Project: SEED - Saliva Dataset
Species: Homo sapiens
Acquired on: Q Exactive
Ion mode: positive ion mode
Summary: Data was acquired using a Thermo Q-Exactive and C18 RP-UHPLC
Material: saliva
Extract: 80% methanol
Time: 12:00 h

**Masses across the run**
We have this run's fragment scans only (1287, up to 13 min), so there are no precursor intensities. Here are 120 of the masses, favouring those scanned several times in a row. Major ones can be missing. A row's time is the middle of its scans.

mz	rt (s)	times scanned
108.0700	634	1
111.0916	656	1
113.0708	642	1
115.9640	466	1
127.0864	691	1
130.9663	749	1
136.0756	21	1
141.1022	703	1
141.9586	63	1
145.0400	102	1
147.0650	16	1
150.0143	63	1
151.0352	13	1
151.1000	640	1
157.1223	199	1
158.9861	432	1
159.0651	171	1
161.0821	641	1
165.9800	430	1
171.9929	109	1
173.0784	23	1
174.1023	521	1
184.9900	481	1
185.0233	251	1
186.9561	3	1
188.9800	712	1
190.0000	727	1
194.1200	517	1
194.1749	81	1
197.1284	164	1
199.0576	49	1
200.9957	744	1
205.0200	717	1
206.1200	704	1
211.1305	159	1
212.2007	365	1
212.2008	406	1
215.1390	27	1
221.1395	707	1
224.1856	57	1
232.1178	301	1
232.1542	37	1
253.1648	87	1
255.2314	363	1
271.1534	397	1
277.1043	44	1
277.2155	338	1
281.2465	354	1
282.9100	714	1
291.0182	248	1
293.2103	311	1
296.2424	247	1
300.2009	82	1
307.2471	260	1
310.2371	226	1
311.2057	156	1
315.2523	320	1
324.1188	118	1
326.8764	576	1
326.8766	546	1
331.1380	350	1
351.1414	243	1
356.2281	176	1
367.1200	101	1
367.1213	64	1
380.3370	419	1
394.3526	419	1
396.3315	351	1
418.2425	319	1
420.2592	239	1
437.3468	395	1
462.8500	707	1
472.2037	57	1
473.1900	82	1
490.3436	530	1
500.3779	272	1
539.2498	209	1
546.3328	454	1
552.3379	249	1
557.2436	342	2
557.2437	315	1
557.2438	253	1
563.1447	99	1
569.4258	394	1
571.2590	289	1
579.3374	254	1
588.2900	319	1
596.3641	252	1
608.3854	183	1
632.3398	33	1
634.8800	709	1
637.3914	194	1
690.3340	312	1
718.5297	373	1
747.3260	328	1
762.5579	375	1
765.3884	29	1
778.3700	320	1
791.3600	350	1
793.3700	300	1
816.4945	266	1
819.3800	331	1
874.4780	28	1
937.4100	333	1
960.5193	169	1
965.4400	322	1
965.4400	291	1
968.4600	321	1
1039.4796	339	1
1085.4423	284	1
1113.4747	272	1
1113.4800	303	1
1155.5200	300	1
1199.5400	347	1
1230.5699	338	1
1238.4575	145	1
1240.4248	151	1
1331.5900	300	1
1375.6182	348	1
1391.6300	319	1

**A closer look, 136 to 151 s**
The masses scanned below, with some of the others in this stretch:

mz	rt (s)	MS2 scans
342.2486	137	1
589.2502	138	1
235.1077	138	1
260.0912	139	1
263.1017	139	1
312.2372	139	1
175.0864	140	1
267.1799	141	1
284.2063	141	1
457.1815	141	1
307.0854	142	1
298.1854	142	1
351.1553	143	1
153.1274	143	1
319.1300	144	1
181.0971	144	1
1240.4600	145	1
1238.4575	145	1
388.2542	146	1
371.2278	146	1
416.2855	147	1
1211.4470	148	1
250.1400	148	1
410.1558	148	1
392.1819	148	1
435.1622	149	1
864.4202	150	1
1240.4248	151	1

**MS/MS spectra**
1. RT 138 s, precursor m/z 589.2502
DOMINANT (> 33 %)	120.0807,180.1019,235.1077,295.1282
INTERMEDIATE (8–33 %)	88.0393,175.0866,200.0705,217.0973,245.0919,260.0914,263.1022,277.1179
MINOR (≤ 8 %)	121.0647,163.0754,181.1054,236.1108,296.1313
The ion is C28H37N4O10+. (p = 1.00).
Annotated peaks: m/z 88.0393 C3H6NO2+; m/z 120.0807 C8H10N+; m/z 121.0647 C8H9O+; m/z 163.0754 C10H11O2+; m/z 175.0866 C10H11N2O+; m/z 180.1019 C10H14NO2+; m/z 200.0705 C12H10NO2+; m/z 217.0973 C12H13N2O2+; m/z 235.1077 C12H15N2O3+; m/z 245.0919 C13H13N2O3+; m/z 260.0914 C14H14NO4+; m/z 263.1022 C13H15N2O4+; m/z 277.1179 C14H17N2O4+; m/z 295.1282 C14H19N2O5+

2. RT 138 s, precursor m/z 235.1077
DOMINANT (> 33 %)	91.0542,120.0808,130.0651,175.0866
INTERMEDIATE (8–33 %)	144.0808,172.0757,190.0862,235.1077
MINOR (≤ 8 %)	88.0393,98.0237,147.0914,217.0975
The ion is C12H15N2O3+. (p = 0.99).
Annotated peaks: m/z 88.0393 C3H6NO2+; m/z 91.0542 C7H7+; m/z 98.0237 C4H4NO2+; m/z 120.0808 C8H10N+; m/z 130.0651 C9H8N+; m/z 144.0808 C10H10N+ (C2H5NO3 lost); m/z 147.0914 C9H11N2+ (C3H4O3 lost); m/z 172.0757 C11H10NO+ (CH5NO2 lost); m/z 175.0866 C10H11N2O+ (C2H4O2 lost); m/z 190.0862 C11H12NO2+ (CH3NO lost); m/z 217.0975 C12H13N2O2+ (H2O lost); m/z 235.1077 C12H15N2O3+ (precursor)

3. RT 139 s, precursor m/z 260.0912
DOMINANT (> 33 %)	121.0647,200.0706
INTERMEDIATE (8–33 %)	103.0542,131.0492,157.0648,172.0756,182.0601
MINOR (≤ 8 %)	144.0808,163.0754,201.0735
The ion is C14H14NO4+. (p = 1.00).
Annotated peaks: m/z 103.0542 C8H7+; m/z 121.0647 C8H9O+; m/z 131.0492 C9H7O+; m/z 144.0808 C10H10N+; m/z 157.0648 C11H9O+; m/z 163.0754 C10H11O2+ (C4H3NO2 lost); m/z 172.0756 C11H10NO+ (C3H4O3 lost); m/z 182.0601 C12H8NO+ (C2H6O3 lost); m/z 200.0706 C12H10NO2+ (C2H4O2 lost)

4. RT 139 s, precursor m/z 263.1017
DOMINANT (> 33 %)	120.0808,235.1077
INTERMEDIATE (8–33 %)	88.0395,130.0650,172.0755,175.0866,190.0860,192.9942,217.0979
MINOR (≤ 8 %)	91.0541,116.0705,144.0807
The ion is C13H15N2O4+. (p = 1.00). Likely class: Carboxylic acids and derivatives.
Annotated peaks: m/z 88.0395 C3H6NO2+; m/z 91.0541 C7H7+; m/z 116.0705 C5H10NO2+; m/z 120.0808 C8H10N+; m/z 130.0650 C9H8N+; m/z 144.0807 C10H10N+; m/z 172.0755 C11H10NO+ (C2H5NO3 lost); m/z 175.0866 C10H11N2O+ (C3H4O3 lost); m/z 190.0860 C11H12NO2+ (C2H3NO2 lost); m/z 217.0979 C12H13N2O2+ (CH2O2 lost); m/z 235.1077 C12H15N2O3+ (CO lost)

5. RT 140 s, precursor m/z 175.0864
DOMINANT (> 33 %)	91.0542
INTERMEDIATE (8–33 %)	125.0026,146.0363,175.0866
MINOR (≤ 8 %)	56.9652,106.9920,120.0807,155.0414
The ion is C10H11N2O+. This scan alone may not settle the call. (p = 0.97).
Annotated peaks: m/z 91.0542 C7H7+ (C3H4N2O lost); m/z 120.0807 C8H10N+ (C2HNO lost); m/z 175.0866 C10H11N2O+ (precursor)

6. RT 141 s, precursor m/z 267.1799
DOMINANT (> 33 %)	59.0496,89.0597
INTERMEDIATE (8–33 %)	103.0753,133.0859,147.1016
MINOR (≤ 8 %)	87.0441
The ion is C12H27O6+. (p = 1.00).
Annotated peaks: m/z 59.0496 C3H7O+; m/z 87.0441 C4H7O2+; m/z 89.0597 C4H9O2+; m/z 103.0753 C5H11O2+; m/z 133.0859 C6H13O3+; m/z 147.1016 C7H15O3+

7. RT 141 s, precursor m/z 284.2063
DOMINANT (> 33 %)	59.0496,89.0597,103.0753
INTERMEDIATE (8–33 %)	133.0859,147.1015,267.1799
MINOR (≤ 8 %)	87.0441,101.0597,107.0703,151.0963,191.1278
Ion C12H30NO6+, likely [M+NH4]+ of C12H26O6; structure open. (p = 1.00). Likely class: Organooxygen compounds.
Annotated peaks: m/z 59.0496 C3H7O+; m/z 87.0441 C4H7O2+; m/z 89.0597 C4H9O2+; m/z 101.0597 C5H9O2+; m/z 103.0753 C5H11O2+; m/z 107.0703 C4H11O3+; m/z 133.0859 C6H13O3+; m/z 147.1015 C7H15O3+; m/z 151.0963 C6H15O4+; m/z 191.1278 C9H19O4+; m/z 267.1799 C12H27O6+ (NH3 lost)
Candidates for C12H26O6 [M+NH4]+, with the chance of each: CC(CO)OCC(C)OCCOCCOCCO (in silico) 0.05; CC(O)COC(C)COCCOCCOCCO (in silico) 0.05; COCCOCCOCCOCCOC(C)CO 0.03; not listed 0.87

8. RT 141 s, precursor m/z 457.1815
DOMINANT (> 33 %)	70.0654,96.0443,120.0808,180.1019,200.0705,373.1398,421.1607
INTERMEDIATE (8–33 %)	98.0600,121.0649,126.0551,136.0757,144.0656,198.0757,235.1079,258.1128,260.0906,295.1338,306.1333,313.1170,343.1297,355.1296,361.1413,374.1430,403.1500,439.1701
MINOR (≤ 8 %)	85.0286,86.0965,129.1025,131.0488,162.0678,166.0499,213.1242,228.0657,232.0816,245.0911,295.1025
Ion C20H29N2O10+, likely [M+H]+ of C20H28N2O10; structure open. (p = 0.93).
Annotated peaks: m/z 70.0654 C4H8N+; m/z 85.0286 C4H5O2+; m/z 86.0965 C5H12N+; m/z 96.0443 C5H6NO+; m/z 98.0600 C5H8NO+; m/z 120.0808 C8H10N+; m/z 121.0649 C8H9O+; m/z 126.0551 C6H8NO2+; m/z 129.1025 C6H13N2O+; m/z 131.0488 C9H7O+; m/z 136.0757 C8H10NO+; m/z 144.0656 C6H10NO3+; m/z 166.0499 C8H8NO3+; m/z 180.1019 C10H14NO2+; m/z 198.0757 C9H12NO4+; m/z 200.0705 C12H10NO2+; m/z 213.1242 C10H17N2O3+; m/z 228.0657 C13H10NO3+; m/z 232.0816 C9H14NO6+; m/z 235.1079 C12H15N2O3+; m/z 245.0911 C13H13N2O3+; m/z 258.1128 C15H16NO3+; m/z 260.0906 C14H14NO4+; m/z 295.1025 C11H19O9+; m/z 295.1338 C19H19O3+; m/z 306.1333 C16H20NO5+; m/z 313.1170 C17H17N2O4+; m/z 343.1297 C18H19N2O5+; m/z 355.1296 C19H19N2O5+; m/z 361.1413 C18H21N2O6+; m/z 373.1398 C19H21N2O6+; m/z 403.1500 C20H23N2O7+ (3 H2O lost); m/z 421.1607 C20H25N2O8+ (2 H2O lost); m/z 439.1701 C20H27N2O9+ (H2O lost)
Candidates for C20H28N2O10 [M+H]+, with the chance of each: COC(=O)C(Cc1ccccc1)NC(=O)C(CC(=O)O)NCC(=O)C(O)C(O)C(O)CO (in silico) 0.17; COC(=O)C(Cc1ccccc1)NC(=O)C(N)CC(=O)OC(C=O)C(O)C(O)C(O)CO 0.05; COC(=O)C(Cc1ccccc1)NC(=O)C(N)CC(=O)OCC(=O)C(O)C(O)C(O)CO 0.03; not listed 0.75

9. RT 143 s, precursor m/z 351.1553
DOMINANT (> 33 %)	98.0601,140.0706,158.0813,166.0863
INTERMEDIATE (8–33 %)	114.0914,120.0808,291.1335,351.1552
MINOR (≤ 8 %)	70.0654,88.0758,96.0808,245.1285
Ion C17H23N2O6+, likely [M+H]+ of C17H22N2O6; structure open. (p = 0.98).
Annotated peaks: m/z 70.0654 C4H8N+; m/z 88.0758 C4H10NO+; m/z 96.0808 C6H10N+; m/z 98.0601 C5H8NO+; m/z 114.0914 C6H12NO+; m/z 120.0808 C8H10N+; m/z 140.0706 C7H10NO2+; m/z 158.0813 C7H12NO3+; m/z 166.0863 C9H12NO2+; m/z 245.1285 C14H17N2O2+; m/z 291.1335 C15H19N2O4+ (C2H4O2 lost); m/z 351.1552 C17H23N2O6+ (precursor)
Candidates for C17H22N2O6 [M+H]+, with the chance of each: CC(=O)C(C)NC(CC(=O)O)C(=O)NC(Cc1ccccc1)C(=O)O (in silico) 0.13; not listed 0.87

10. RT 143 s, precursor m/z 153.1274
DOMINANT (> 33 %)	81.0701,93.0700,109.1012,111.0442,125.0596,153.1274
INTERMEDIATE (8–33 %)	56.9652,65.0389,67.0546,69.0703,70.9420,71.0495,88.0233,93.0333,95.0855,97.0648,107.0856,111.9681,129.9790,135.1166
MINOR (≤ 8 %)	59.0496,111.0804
The ion is C10H17O+. (p = 0.99).
Annotated peaks: m/z 59.0496 C3H7O+ (C7H10 lost); m/z 65.0389 C5H5+ (C5H12O lost); m/z 67.0546 C5H7+ (C5H10O lost); m/z 69.0703 C5H9+ (C5H8O lost); m/z 71.0495 C4H7O+ (C6H10 lost); m/z 81.0701 C6H9+ (C4H8O lost); m/z 93.0700 C7H9+ (C3H8O lost); m/z 95.0855 C7H11+ (C3H6O lost); m/z 97.0648 C6H9O+ (C4H8 lost); m/z 107.0856 C8H11+ (C2H6O lost); m/z 109.1012 C8H13+ (C2H4O lost); m/z 111.0804 C7H11O+ (C3H6 lost); m/z 135.1166 C10H15+ (H2O lost); m/z 153.1274 C10H17O+ (precursor)

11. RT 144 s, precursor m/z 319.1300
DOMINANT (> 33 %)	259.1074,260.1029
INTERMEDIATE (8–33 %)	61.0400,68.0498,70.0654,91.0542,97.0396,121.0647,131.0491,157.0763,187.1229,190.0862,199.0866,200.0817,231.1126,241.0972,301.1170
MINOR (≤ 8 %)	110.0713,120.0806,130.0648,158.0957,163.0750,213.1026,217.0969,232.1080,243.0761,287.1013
Neutral losses: C6H10O5 to 157.0763. By mass alone: 158.0957 C11H12N+, 157.0763 C10H9N2+, 130.0648 C9H8N+, 120.0806 C8H10N+, 97.0396 C4H5N2O+, 91.0542 C7H7+, 70.0654 C4H8N+, 68.0498 C4H6N+. Possible markers: 70.0654 (proline immonium). Ranked ion formulas (unconfirmed): C16H19N2O5+ 0.26.

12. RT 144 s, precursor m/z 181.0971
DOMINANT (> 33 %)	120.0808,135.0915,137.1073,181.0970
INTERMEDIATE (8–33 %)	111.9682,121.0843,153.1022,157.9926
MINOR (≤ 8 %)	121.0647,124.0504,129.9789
The ion is C9H13N2O2+. (p = 1.00).
Annotated peaks: m/z 120.0808 C8H10N+ (CH3NO2 lost); m/z 121.0647 C8H9O+ (CH4N2O lost); m/z 135.0915 C8H11N2+ (CH2O2 lost); m/z 137.1073 C8H13N2+ (CO2 lost); m/z 153.1022 C8H13N2O+ (CO lost); m/z 181.0970 C9H13N2O2+ (precursor)

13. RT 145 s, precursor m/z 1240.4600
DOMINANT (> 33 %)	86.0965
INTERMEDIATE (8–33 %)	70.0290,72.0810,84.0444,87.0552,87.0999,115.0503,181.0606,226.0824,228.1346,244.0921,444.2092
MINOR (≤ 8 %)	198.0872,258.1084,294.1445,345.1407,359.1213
By mass alone: 115.0503 C4H7N2O2+, 87.0552 C3H7N2O+, 86.0965 C5H12N+, 84.0444 C4H6NO+, 72.0810 C4H10N+, 70.0290 C3H4NO+. Possible markers: 86.0965 (leucine or isoleucine immonium).

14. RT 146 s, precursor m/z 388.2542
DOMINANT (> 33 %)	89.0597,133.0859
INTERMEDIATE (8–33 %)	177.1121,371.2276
C16H34O9, seen as [M+NH4]+; assigned to Octaethylene glycol, OCCOCCOCCOCCOCCOCCOCCOCCO. (p = 0.90). Likely class: Organooxygen compounds.
Annotated peaks: m/z 89.0597 C4H9O2+ (*CCOCCO); m/z 133.0859 C6H13O3+ (*CCOCCOCCO); m/z 177.1121 C8H17O4+ (*CCOCCOCCOCCO); m/z 371.2276 C16H35O9+ (NH3 lost)
Candidates for C16H34O9 [M+NH4]+, with the chance of each: Octaethylene glycol, OCCOCCOCCOCCOCCOCCOCCOCCO 0.90; not listed 0.10

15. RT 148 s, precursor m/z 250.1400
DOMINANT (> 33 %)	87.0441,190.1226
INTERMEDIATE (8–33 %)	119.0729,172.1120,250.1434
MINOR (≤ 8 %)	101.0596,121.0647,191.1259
By mass alone: 87.0441 C4H7O2+.

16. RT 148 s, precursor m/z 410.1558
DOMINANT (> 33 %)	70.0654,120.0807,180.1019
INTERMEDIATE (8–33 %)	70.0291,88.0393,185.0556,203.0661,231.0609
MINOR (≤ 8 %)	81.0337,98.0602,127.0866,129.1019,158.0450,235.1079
Ion C18H24N3O8+, likely [M+H]+ of C18H23N3O8; structure open. (p = 0.94).
Annotated peaks: m/z 70.0291 C3H4NO+; m/z 70.0654 C4H8N+; m/z 81.0337 C5H5O+; m/z 88.0393 C3H6NO2+; m/z 98.0602 C5H8NO+; m/z 120.0807 C8H10N+; m/z 127.0866 C6H11N2O+; m/z 129.1019 C6H13N2O+; m/z 158.0450 C6H8NO4+; m/z 180.1019 C10H14NO2+; m/z 185.0556 C7H9N2O4+; m/z 203.0661 C7H11N2O5+; m/z 231.0609 C8H11N2O6+; m/z 235.1079 C12H15N2O3+
Candidates for C18H23N3O8 [M+H]+, with the chance of each: COC(=O)C(Cc1ccccc1)NC(=O)C(CC(=O)O)NC(=O)C(N)CC(=O)O (in silico) 0.23; not listed 0.77

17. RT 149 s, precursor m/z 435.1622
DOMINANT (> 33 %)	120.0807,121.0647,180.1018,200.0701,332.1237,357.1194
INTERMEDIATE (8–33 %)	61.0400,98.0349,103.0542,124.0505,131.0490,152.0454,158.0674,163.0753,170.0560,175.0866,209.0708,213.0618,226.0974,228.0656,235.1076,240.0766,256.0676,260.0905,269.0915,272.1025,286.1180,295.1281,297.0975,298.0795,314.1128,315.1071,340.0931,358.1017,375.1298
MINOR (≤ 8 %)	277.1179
By mass alone: 152.0454 C6H6N3O2+, 120.0807 C8H10N+, 103.0542 C8H7+, 98.0349 C3H4N3O+. Possible markers: 120.0807 (phenylalanine immonium). Ranked ion formulas (unconfirmed): C18H23N6O7+ 0.19.

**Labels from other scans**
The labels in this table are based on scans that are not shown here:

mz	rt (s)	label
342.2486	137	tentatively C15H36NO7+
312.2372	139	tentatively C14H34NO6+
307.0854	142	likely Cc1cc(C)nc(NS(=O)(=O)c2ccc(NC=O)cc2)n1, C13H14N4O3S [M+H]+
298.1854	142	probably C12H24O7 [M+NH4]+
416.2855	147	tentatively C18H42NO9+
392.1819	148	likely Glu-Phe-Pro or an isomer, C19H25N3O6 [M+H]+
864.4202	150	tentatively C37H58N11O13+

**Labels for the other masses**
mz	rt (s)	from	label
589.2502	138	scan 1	C28H37N4O10+
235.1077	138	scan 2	C12H15N2O3+
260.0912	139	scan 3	C14H14NO4+
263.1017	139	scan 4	C13H15N2O4+
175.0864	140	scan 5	probably C10H11N2O+
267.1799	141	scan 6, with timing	probably [M+H]+ of the molecule that gives 284.2063 (C12H26O6)
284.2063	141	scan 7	probably C12H26O6 [M+NH4]+
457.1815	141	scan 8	probably C20H28N2O10 [M+H]+
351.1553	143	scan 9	probably C17H22N2O6 [M+H]+
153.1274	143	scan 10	C10H17O+
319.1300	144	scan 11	unlabelled
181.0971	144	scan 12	C9H13N2O2+
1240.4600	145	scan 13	unlabelled
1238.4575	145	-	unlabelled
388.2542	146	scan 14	Octaethylene glycol, C16H34O9 [M+NH4]+, usually a lab contaminant
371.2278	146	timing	probably [M+H]+ of the molecule that gives 388.2542 (Octaethylene glycol), usually a lab contaminant
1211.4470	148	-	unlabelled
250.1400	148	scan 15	unlabelled
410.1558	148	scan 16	probably C18H23N3O8 [M+H]+
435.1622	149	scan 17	unlabelled
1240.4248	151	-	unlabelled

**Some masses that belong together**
- At 141 s, 2 masses probably come from one molecule, C12H26O6: 284.2063 [M+NH4]+ and 267.1799 [M+H]+.
- At 146 s, 2 masses probably come from one molecule, Octaethylene glycol (C16H34O9), usually a lab contaminant: 388.2542 [M+NH4]+ and 371.2278 [M+H]+.